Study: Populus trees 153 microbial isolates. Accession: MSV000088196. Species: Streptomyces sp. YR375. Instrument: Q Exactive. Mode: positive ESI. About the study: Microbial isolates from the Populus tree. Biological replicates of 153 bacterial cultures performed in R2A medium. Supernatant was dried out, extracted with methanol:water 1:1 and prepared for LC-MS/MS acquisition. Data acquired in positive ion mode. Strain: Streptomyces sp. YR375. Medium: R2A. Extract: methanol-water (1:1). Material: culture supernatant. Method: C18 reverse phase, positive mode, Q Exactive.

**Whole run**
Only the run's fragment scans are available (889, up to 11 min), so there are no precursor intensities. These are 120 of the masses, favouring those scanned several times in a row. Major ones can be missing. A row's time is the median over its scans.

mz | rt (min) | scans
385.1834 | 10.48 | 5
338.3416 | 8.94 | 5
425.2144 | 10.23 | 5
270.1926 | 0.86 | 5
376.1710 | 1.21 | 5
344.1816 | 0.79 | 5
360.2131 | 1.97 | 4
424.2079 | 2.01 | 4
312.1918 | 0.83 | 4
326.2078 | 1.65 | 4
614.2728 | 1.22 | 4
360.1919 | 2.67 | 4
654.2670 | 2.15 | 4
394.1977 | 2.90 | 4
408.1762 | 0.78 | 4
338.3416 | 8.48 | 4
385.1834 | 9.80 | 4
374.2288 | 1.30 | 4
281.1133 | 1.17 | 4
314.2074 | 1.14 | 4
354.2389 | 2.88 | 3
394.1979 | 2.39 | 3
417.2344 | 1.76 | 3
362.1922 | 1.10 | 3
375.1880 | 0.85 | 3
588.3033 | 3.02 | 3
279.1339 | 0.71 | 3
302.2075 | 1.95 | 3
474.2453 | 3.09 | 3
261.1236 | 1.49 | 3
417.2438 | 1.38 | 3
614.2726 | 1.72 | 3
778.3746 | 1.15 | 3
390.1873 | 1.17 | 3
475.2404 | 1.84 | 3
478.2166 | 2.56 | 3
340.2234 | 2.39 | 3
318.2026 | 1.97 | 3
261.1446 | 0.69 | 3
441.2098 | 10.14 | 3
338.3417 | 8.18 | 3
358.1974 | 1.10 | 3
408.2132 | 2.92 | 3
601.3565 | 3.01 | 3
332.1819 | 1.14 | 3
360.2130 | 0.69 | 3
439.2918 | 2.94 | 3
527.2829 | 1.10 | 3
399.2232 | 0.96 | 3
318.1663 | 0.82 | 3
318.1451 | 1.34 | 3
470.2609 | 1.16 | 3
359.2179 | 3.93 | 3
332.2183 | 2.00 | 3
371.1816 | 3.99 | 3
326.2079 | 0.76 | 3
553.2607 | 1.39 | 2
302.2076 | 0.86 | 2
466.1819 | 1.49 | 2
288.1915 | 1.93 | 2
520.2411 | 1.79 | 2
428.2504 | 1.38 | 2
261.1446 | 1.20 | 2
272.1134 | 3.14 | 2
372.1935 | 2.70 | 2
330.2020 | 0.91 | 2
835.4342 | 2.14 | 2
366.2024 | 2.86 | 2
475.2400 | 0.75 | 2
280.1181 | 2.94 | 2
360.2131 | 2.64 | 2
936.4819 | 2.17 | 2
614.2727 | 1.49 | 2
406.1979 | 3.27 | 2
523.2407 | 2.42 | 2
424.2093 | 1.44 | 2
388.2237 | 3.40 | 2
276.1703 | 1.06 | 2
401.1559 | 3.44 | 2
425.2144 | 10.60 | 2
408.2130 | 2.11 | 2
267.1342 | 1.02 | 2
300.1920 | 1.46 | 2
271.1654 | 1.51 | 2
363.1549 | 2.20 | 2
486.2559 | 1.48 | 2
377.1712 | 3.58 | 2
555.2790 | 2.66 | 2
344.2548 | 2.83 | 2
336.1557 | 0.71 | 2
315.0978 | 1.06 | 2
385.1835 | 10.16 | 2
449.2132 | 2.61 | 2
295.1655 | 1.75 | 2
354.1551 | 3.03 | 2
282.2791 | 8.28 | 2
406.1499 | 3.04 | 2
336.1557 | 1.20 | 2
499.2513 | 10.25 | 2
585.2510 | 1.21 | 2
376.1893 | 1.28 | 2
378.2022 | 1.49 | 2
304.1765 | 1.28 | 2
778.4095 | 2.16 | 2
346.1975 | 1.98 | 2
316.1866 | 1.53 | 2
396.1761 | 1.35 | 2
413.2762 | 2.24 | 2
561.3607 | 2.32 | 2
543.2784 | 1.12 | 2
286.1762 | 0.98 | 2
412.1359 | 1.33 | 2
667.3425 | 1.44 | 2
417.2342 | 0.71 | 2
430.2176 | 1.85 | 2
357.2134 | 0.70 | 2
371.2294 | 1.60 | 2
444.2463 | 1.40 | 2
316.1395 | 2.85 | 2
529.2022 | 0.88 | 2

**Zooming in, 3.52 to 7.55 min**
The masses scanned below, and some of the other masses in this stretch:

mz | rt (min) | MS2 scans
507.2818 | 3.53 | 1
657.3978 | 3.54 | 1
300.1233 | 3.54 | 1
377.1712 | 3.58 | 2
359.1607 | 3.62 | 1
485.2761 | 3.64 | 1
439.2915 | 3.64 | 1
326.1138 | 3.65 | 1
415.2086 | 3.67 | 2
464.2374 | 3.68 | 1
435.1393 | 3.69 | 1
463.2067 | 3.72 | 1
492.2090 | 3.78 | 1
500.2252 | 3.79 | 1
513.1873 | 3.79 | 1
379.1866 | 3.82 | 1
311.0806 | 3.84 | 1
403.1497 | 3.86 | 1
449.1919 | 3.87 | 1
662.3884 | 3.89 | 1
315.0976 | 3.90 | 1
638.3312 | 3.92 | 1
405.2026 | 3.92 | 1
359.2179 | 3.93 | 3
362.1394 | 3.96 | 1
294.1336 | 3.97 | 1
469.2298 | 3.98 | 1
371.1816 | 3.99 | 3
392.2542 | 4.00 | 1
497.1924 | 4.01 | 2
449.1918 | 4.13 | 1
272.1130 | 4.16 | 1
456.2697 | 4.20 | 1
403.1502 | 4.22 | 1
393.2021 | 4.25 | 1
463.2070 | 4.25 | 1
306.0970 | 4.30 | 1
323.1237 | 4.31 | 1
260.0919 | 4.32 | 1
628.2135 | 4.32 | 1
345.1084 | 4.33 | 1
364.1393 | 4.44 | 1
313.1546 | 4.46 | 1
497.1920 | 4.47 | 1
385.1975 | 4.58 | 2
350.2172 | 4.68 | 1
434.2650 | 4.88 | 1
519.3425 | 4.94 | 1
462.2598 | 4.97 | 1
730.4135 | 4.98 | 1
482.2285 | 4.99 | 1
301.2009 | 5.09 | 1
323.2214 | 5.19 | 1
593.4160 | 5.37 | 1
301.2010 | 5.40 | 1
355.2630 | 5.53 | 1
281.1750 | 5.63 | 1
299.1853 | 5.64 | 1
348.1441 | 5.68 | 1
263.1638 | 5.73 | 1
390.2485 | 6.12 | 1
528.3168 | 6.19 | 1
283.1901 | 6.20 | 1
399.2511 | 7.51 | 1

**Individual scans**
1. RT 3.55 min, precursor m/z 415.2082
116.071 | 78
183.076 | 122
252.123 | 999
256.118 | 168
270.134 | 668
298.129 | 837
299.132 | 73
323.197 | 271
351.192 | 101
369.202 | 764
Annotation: Ion C19H31N2O8+, likely [M+H]+ of C19H30N2O8; structure open.
Fragment ions: 116.071: C5H10NO2+ | 183.076: C8H11N2O3+ | 252.123: C13H18NO4+ | 256.118: C12H18NO5+ | 270.134: C13H20NO5+ | 298.129: C14H20NO6+ | 323.197: C17H27N2O4+ (loss of C2H4O4) | 351.192: C18H27N2O5+ (loss of CH2O2 + H2O) | 369.202: C18H29N2O6+ (loss of CH2O2)

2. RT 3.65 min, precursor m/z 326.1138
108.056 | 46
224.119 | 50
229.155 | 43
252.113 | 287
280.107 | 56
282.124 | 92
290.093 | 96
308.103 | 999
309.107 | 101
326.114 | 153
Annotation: Ion C17H16N3O4+, likely [M+H]+ of C17H15N3O4; structure open.
Fragment ions: 108.056: C5H6N3+ | 224.119: C14H14N3+ | 252.113: C15H14N3O+ (loss of C2H2O3) | 282.124: C16H16N3O2+ (loss of CO2) | 290.093: C17H12N3O2+ (loss of 2 H2O) | 308.103: C17H14N3O3+ (loss of H2O) | 326.114: C17H16N3O4+ (precursor)

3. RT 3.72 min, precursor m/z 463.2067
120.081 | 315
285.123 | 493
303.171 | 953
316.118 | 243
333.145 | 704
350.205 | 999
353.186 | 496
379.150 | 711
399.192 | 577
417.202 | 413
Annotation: Ion C23H31N2O8+, likely [M+H]+ of C23H30N2O8; structure open.
Fragment ions: 285.123: C16H17N2O3+ | 303.171: C17H23N2O3+ | 316.118: C17H18NO5+ | 333.145: C17H21N2O5+ | 353.186: C21H25N2O3+ | 379.150: C18H23N2O7+ (loss of C5H8O) | 399.192: C22H27N2O5+ (loss of CH2O2 + H2O) | 417.202: C22H29N2O6+ (loss of CH2O2)

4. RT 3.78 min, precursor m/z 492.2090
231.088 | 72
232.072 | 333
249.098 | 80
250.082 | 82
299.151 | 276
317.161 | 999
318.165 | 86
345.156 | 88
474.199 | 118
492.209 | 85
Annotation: Ion formula probably C22H30N5O8+.
Fragment ions: 231.088: C11H11N4O2+ | 232.072: C11H10N3O3+ | 249.098: C11H13N4O3+ | 250.082: C11H12N3O4+ | 299.151: C16H19N4O2+ | 317.161: C16H21N4O3+ | 345.156: C17H21N4O4+ | 474.199: C22H28N5O7+ (loss of H2O) | 492.209: C22H30N5O8+ (precursor)

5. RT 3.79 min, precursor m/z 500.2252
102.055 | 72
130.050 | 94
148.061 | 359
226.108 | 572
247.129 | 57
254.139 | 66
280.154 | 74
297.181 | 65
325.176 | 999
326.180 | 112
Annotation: By mass alone: 148.061 C5H10NO4+, 130.050 C5H8NO3+, 102.055 C4H8NO2+. No formula scored well. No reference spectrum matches.

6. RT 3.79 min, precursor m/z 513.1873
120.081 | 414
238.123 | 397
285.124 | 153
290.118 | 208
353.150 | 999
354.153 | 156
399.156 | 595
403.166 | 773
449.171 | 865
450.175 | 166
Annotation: Ion C26H29N2O9+, likely [M+H]+ of C26H28N2O9; structure open. Likely class: Carboxylic acids and derivatives.
Fragment ions: 238.123: C16H16NO+ | 285.124: C16H17N2O3+ | 290.118: C19H16NO2+ | 353.150: C20H21N2O4+ | 399.156: C21H23N2O6+ | 403.166: C24H23N2O4+ | 449.171: C25H25N2O6+ (loss of CH2O2 + H2O)

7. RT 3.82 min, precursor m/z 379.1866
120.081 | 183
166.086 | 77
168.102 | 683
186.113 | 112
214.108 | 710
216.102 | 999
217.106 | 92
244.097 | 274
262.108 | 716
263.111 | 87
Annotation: Ion C19H27N2O6+, likely [M+H]+ of C19H26N2O6; structure open. Likely class: Carboxylic acids and derivatives.
Fragment ions: 166.086: C9H12NO2+ | 168.102: C9H14NO2+ | 186.113: C9H16NO3+ | 214.108: C10H16NO4+ | 216.102: C13H14NO2+ | 244.097: C14H14NO3+ | 262.108: C14H16NO4+

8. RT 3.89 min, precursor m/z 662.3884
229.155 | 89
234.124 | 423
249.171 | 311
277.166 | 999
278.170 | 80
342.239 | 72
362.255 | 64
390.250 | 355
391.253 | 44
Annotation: Ion formula probably C32H52N7O8+. Another ion of the same compound would help confirm this.
Fragment ions: 229.155: C11H21N2O3+ | 234.124: C12H16N3O2+ | 249.171: C13H21N4O+ | 277.166: C14H21N4O2+ | 342.239: C17H32N3O4+

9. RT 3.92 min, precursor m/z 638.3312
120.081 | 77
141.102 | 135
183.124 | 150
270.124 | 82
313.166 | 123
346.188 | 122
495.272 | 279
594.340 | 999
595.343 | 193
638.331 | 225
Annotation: Ion formula probably C32H44N7O7+.
Fragment ions: 141.102: C7H13N2O+ | 183.124: C8H15N4O+ | 270.124: C15H16N3O2+ | 313.166: C17H21N4O2+ | 346.188: C17H24N5O3+ | 495.272: C26H35N6O4+ | 594.340: C31H44N7O5+ (loss of CO2) | 638.331: C32H44N7O7+ (precursor)

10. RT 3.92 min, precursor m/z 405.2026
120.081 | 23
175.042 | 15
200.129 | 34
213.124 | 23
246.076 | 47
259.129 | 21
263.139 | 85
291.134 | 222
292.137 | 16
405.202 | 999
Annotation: Ion formula probably C21H29N2O6+.
Fragment ions: 200.129: C10H18NO3+ | 213.124: C10H17N2O3+ | 246.076: C13H12NO4+ | 259.129: C11H19N2O5+ | 263.139: C14H19N2O3+ | 291.134: C15H19N2O4+ | 405.202: C21H29N2O6+ (precursor)

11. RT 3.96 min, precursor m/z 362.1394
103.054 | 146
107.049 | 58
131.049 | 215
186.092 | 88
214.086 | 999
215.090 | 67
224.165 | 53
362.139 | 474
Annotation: Ranked ion formulas (unconfirmed): C22H20NO4+ 0.63. If C22H20NO4+: fragments: 214.086 C13H12NO2+, 186.092 C12H12NO+, 131.049 C9H7O+, 107.049 C7H7O+, 103.054 C8H7+. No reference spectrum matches.

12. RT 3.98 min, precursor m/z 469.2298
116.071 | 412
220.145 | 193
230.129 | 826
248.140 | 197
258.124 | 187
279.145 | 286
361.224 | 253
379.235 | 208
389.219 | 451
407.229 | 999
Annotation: Ranked ion formulas (unconfirmed): C21H33N4O8+ 0.67. If right, neutral C21H32N4O8, [M+H]+. If C21H33N4O8+: assigned product ions: 407.229 C20H31N4O5+, 379.235 C19H31N4O4+, 361.224 C19H29N4O3+, 279.145 C13H19N4O3+, 258.124 C14H16N3O2+, 248.140 C13H18N3O2+, 230.129 C13H16N3O+, 220.145 C12H18N3O+, 116.071 C5H10NO2+. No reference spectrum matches.

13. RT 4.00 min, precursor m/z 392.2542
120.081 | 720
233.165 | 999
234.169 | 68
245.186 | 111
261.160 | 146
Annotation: [M+H]+ of C21H33N3O4; a weak lead is Phe-Leu-Leu, CC(C)CC(NC(=O)C(CC(C)C)NC(=O)C(N)Cc1ccccc1)C(=O)O or something close to it. Likely class: Polypeptides.
Possible structures for C21H33N3O4 [M+H]+ (probability): 34% Phe-Leu-Leu, CC(C)CC(NC(=O)C(CC(C)C)NC(=O)C(N)Cc1ccccc1)C(=O)O | 14% Phe-Leu-Ile, CCC(C)C(NC(=O)C(CC(C)C)NC(=O)C(N)Cc1ccccc1)C(=O)O | 8% Phe-Ile-Leu, CCC(C)C(NC(=O)C(N)Cc1ccccc1)C(=O)NC(CC(C)C)C(=O)O | 5% Phe-Ile-Ile, CCC(C)C(NC(=O)C(NC(=O)C(N)Cc1ccccc1)C(C)CC)C(=O)O | 39% not listed
Fragment ions: 233.165: C14H21N2O+ | 245.186: C12H25N2O3+ | 261.160: C15H21N2O2+

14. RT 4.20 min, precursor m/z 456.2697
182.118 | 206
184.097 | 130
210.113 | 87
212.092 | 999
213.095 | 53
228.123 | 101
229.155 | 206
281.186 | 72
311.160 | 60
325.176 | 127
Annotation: Ion C22H38N3O7+, likely [M+H]+ of C22H37N3O7; structure open.
Fragment ions: 182.118: C10H16NO2+ | 184.097: C9H14NO3+ | 210.113: C11H16NO3+ | 212.092: C10H14NO4+ | 228.123: C11H18NO4+ | 229.155: C11H21N2O3+ | 281.186: C15H25N2O3+ | 311.160: C15H23N2O5+ | 325.176: C16H25N2O5+

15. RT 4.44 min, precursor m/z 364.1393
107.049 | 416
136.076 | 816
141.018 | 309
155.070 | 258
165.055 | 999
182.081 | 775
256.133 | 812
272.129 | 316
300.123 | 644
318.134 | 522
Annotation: The ion is C18H22NO7+. Likely class: Carboxylic acids and derivatives.
Fragment ions: 107.049: C7H7O+ | 136.076: C8H10NO+ | 141.018: C6H5O4+ | 155.070: C8H11O3+ | 165.055: C9H9O3+ | 182.081: C9H12NO3+ | 256.133: C16H18NO2+ | 272.129: C16H18NO3+ (loss of C2H4O4) | 300.123: C17H18NO4+ (loss of CH2O2 + H2O) | 318.134: C17H20NO5+ (loss of CH2O2)

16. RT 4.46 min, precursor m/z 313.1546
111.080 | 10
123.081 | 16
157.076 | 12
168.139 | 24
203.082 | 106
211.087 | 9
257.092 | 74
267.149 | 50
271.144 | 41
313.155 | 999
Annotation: Ion C18H21N2O3+, likely [M+H]+ of C18H20N2O3; structure open.
Fragment ions: 111.080: C7H11O+ | 123.081: C8H11O+ | 157.076: C10H9N2+ | 203.082: C11H11N2O2+ | 211.087: C13H11N2O+ | 257.092: C14H13N2O3+ (loss of C4H8) | 267.149: C17H19N2O+ (loss of CH2O2) | 271.144: C16H19N2O2+ (loss of C2H2O) | 313.155: C18H21N2O3+ (precursor)

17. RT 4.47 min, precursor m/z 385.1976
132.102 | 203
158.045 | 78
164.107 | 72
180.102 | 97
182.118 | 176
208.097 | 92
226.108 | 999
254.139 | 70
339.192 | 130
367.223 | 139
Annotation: Ion C18H29N2O7+, likely [M+H]+ of C18H28N2O7; structure open. Likely class: Carboxylic acids and derivatives.
Fragment ions: 132.102: C6H14NO2+ | 158.045: C6H8NO4+ | 164.107: C10H14NO+ | 180.102: C10H14NO2+ | 182.118: C10H16NO2+ | 208.097: C11H14NO3+ | 226.108: C11H16NO4+ | 254.139: C13H20NO4+ | 339.192: C17H27N2O5+ (loss of CH2O2)

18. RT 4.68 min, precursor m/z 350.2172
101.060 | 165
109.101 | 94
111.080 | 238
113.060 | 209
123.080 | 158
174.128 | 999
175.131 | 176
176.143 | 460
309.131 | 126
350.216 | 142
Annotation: Ranked ion formulas (unconfirmed): C16H32NO7+ 0.50. If right, neutral C16H28O7, [M+NH4]+. If C16H32NO7+: peaks explained: 176.143 C12H18N+, 174.128 C12H16N+, 123.080 C8H11O+, 113.060 C6H9O2+, 111.080 C7H11O+, 109.101 C8H13+, 101.060 C5H9O2+. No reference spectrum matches.

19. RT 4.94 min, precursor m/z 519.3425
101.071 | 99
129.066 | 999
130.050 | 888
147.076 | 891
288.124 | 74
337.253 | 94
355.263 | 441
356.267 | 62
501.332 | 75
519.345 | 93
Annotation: The ion is C29H47N2O6+. Likely class: Steroids and steroid derivatives.
Fragment ions: 101.071: C4H9N2O+ | 129.066: C5H9N2O2+ | 130.050: C5H8NO3+ | 147.076: C5H11N2O3+ | 288.124: C16H18NO4+ | 337.253: C24H33O+ | 355.263: C24H35O2+ | 501.332: C29H45N2O5+ (loss of H2O) | 519.345: C29H47N2O6+ (precursor)

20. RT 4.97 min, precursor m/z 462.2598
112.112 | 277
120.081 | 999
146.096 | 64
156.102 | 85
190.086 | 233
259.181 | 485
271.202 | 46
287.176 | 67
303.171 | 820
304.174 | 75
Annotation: Ion C24H36N3O6+, likely [M+H]+ of C24H35N3O6; structure open. Likely class: Carboxylic acids and derivatives.
Fragment ions: 112.112: C7H14N+ | 146.096: C10H12N+ | 156.102: C8H14NO2+ | 190.086: C11H12NO2+ | 259.181: C16H23N2O+ | 271.202: C14H27N2O3+ | 287.176: C17H23N2O2+ | 303.171: C17H23N2O3+

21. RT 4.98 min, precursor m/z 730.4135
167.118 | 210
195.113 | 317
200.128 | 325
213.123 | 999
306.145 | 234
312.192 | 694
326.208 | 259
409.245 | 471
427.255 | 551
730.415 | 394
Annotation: Ion C36H56N7O9+, likely [M+H]+ of C36H55N7O9; structure open.
Fragment ions: 167.118: C9H15N2O+ | 195.113: C10H15N2O2+ | 200.128: C10H18NO3+ | 213.123: C10H17N2O3+ | 312.192: C15H26N3O4+ | 409.245: C20H33N4O5+ | 427.255: C20H35N4O6+ | 730.415: C36H56N7O9+ (precursor)

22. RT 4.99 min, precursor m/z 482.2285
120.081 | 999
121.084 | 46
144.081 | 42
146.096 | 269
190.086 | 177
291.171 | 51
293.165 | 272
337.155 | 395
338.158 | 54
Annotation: Ion C26H32N3O6+, likely [M+H]+ of C26H31N3O6; structure open.
Fragment ions: 144.081: C10H10N+ | 146.096: C10H12N+ | 190.086: C11H12NO2+ | 291.171: C16H23N2O3+ | 293.165: C19H21N2O+ | 337.155: C20H21N2O3+

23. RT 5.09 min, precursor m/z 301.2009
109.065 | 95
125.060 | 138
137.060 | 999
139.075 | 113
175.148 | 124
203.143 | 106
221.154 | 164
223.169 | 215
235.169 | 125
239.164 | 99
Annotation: Ion C16H29O5+, likely [M+H]+ of C16H28O5; structure open.
Fragment ions: 109.065: C7H9O+ | 125.060: C7H9O2+ | 137.060: C8H9O2+ | 139.075: C8H11O2+ | 175.148: C13H19+ | 203.143: C14H19O+ | 221.154: C14H21O2+ | 223.169: C14H23O2+ (loss of C2H6O3) | 235.169: C15H23O2+ | 239.164: C14H23O3+ (loss of C2H6O2)

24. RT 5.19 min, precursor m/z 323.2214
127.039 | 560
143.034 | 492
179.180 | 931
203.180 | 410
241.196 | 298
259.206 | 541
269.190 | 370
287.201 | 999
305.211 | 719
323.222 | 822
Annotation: The ion is C19H31O4+.
Fragment ions: 127.039: C6H7O3+ | 143.034: C6H7O4+ | 179.180: C13H23+ | 203.180: C15H23+ | 241.196: C18H25+ | 259.206: C18H27O+ (loss of CH2O2 + H2O) | 269.190: C19H25O+ (loss of 3 H2O) | 287.201: C19H27O2+ (loss of 2 H2O) | 305.211: C19H29O3+ (loss of H2O) | 323.222: C19H31O4+ (precursor)

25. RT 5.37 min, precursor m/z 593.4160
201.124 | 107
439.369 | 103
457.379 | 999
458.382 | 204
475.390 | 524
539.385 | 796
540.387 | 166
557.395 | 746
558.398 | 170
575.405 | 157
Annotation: Ion C33H57N2O7+, likely [M+H]+ of C33H56N2O7; structure open. Likely class: Steroids and steroid derivatives.
Fragment ions: 201.124: C9H17N2O3+ | 439.369: C29H47N2O+ | 457.379: C29H49N2O2+ | 475.390: C29H51N2O3+ | 539.385: C33H51N2O4+ (loss of 3 H2O) | 557.395: C33H53N2O5+ (loss of 2 H2O) | 575.405: C33H55N2O6+ (loss of H2O)

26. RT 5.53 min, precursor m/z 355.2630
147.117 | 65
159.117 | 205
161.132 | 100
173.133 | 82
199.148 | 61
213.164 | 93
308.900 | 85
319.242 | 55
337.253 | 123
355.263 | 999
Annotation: The ion is C24H35O2+. Likely class: Steroids and steroid derivatives.
Fragment ions: 147.117: C11H15+ | 159.117: C12H15+ | 161.132: C12H17+ | 173.133: C13H17+ | 199.148: C15H19+ | 213.164: C16H21+ | 319.242: C24H31+ (loss of 2 H2O) | 337.253: C24H33O+ (loss of H2O) | 355.263: C24H35O2+ (precursor)

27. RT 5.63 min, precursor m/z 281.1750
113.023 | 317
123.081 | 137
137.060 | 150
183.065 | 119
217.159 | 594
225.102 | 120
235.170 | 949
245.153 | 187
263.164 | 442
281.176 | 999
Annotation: The ion is C16H25O4+.
Fragment ions: 113.023: C5H5O3+ | 123.081: C8H11O+ | 137.060: C8H9O2+ | 183.065: C9H11O4+ (loss of C7H14) | 217.159: C15H21O+ (loss of CH2O2 + H2O) | 235.170: C15H23O2+ (loss of CH2O2) | 245.153: C16H21O2+ (loss of 2 H2O) | 263.164: C16H23O3+ (loss of H2O) | 281.176: C16H25O4+ (precursor)

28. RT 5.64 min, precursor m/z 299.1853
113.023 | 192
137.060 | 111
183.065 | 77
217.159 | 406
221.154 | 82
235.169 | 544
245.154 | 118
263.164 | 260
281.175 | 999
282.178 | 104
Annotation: The ion is C16H27O5+.
Fragment ions: 113.023: C5H5O3+ | 137.060: C8H9O2+ | 183.065: C9H11O4+ | 217.159: C15H21O+ | 221.154: C14H21O2+ (loss of C2H6O3) | 235.169: C15H23O2+ (loss of CH2O2 + H2O) | 245.154: C16H21O2+ (loss of 3 H2O) | 263.164: C16H23O3+ (loss of 2 H2O) | 281.175: C16H25O4+ (loss of H2O)

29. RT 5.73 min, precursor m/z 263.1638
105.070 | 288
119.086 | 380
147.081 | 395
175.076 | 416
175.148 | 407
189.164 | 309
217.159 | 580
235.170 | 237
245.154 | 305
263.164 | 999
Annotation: The ion is C16H23O3+.
Fragment ions: 105.070: C8H9+ | 119.086: C9H11+ | 147.081: C10H11O+ | 175.076: C11H11O2+ (loss of C5H12O) | 175.148: C13H19+ (loss of C3H4O3) | 189.164: C14H21+ (loss of C2H2O3) | 217.159: C15H21O+ (loss of CH2O2) | 235.170: C15H23O2+ (loss of CO) | 245.154: C16H21O2+ (loss of H2O) | 263.164: C16H23O3+ (precursor)

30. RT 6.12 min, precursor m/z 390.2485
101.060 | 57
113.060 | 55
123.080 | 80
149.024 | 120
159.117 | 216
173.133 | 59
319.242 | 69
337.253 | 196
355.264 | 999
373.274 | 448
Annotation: Ion formula probably C19H36NO7+. This scan alone may not settle the call. Some main peaks are unassigned, so the spectrum may be mixed.

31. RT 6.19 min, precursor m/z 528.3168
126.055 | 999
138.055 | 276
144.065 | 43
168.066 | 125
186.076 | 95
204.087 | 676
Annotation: Ranked ion formulas (unconfirmed): C27H46NO9+ 0.85. If C27H46NO9+: fragment formulas: 204.087 C8H14NO5+, 186.076 C8H12NO4+, 168.066 C8H10NO3+, 144.065 C6H10NO3+, 138.055 C7H8NO2+, 126.055 C6H8NO2+. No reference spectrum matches.

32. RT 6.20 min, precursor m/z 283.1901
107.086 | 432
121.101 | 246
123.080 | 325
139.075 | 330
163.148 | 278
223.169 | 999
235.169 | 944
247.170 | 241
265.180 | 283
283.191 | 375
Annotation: Ion C16H27O4+, likely [M+H]+ of C16H26O4; structure open.
Fragment ions: 107.086: C8H11+ | 121.101: C9H13+ | 123.080: C8H11O+ | 139.075: C8H11O2+ | 163.148: C12H19+ | 223.169: C14H23O2+ (loss of C2H4O2) | 235.169: C15H23O2+ (loss of CH4O2) | 247.170: C16H23O2+ (loss of 2 H2O) | 265.180: C16H25O3+ (loss of H2O) | 283.191: C16H27O4+ (precursor)

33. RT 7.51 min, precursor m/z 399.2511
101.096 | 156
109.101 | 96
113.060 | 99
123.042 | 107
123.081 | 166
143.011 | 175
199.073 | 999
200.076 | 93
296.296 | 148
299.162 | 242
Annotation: [M+H]+ of C18H39O7P, probably Tri(butoxyethyl)phosphate, CCCCOCCOP(=O)(OCCOCCCC)OCCOCCCC. Likely class: Organic phosphoric acids and derivatives.
Possible structures for C18H39O7P [M+H]+ (probability): 89% Tri(butoxyethyl)phosphate, CCCCOCCOP(=O)(OCCOCCCC)OCCOCCCC | 11% not listed
Fragment ions: 101.096: C6H13O+ | 109.101: C8H13+ | 113.060: C6H9O2+ | 123.081: C8H11O+ | 143.011: C2H8O5P+ | 199.073: C6H16O5P+ | 299.162: C12H28O6P+

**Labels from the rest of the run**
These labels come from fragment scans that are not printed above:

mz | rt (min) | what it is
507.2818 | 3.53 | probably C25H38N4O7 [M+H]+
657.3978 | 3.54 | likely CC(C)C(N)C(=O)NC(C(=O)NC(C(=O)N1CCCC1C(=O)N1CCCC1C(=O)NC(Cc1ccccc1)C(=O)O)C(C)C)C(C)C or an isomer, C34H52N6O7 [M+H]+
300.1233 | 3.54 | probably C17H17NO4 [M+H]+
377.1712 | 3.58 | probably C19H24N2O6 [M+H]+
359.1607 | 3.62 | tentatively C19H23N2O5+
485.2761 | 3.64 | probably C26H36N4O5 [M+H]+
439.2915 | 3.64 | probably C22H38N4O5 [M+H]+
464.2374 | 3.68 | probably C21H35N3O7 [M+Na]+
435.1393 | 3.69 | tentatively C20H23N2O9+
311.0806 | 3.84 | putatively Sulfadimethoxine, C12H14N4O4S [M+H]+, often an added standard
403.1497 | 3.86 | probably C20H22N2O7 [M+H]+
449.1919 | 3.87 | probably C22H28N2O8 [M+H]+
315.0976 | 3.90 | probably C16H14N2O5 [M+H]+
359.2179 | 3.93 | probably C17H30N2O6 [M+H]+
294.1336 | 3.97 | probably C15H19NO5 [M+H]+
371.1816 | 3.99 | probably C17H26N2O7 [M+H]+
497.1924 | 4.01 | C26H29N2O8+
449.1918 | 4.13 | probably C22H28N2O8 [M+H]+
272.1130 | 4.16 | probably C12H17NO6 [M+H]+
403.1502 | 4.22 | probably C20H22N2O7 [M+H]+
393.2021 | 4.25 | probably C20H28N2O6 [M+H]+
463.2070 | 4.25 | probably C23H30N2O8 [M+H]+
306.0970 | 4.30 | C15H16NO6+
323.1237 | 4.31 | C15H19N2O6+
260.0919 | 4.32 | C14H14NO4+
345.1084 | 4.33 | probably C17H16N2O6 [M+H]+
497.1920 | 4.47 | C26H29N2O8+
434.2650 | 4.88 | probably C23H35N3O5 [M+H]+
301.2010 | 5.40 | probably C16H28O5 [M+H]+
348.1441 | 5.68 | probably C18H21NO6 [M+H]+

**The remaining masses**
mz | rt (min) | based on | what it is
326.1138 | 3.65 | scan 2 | probably C17H15N3O4 [M+H]+
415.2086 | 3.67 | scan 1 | probably C19H30N2O8 [M+H]+
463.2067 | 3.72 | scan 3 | probably C23H30N2O8 [M+H]+
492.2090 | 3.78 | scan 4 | tentatively C22H30N5O8+
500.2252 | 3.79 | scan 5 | not assigned
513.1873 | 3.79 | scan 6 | probably C26H28N2O9 [M+H]+
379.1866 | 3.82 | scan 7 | probably C19H26N2O6 [M+H]+
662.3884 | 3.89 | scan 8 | tentatively C32H52N7O8+
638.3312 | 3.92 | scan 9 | tentatively C32H44N7O7+
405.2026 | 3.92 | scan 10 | tentatively C21H29N2O6+
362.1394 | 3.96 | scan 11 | not assigned
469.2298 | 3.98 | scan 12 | not assigned
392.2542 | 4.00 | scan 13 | tentatively Phe-Leu-Leu or an isomer, C21H33N3O4 [M+H]+
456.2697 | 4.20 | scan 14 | probably C22H37N3O7 [M+H]+
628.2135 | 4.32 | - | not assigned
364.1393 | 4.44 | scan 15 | C18H22NO7+
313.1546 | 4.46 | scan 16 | probably C18H20N2O3 [M+H]+
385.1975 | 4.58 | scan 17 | probably C18H28N2O7 [M+H]+
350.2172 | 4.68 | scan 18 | not assigned
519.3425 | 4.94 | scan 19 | C29H47N2O6+
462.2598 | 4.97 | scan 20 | probably C24H35N3O6 [M+H]+
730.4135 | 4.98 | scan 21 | probably C36H55N7O9 [M+H]+
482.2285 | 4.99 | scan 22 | probably C26H31N3O6 [M+H]+
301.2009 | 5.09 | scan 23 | probably C16H28O5 [M+H]+
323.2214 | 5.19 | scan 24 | C19H31O4+
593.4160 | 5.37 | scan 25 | probably C33H56N2O7 [M+H]+
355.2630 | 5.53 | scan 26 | C24H35O2+
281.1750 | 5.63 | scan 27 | C16H25O4+
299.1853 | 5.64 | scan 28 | C16H27O5+
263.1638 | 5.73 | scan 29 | C16H23O3+
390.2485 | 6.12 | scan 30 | tentatively C19H36NO7+ (the spectrum may be mixed)
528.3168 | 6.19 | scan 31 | not assigned
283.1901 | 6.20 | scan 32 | probably C16H26O4 [M+H]+
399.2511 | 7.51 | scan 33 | likely Tri(butoxyethyl)phosphate, C18H39O7P [M+H]+, usually a lab contaminant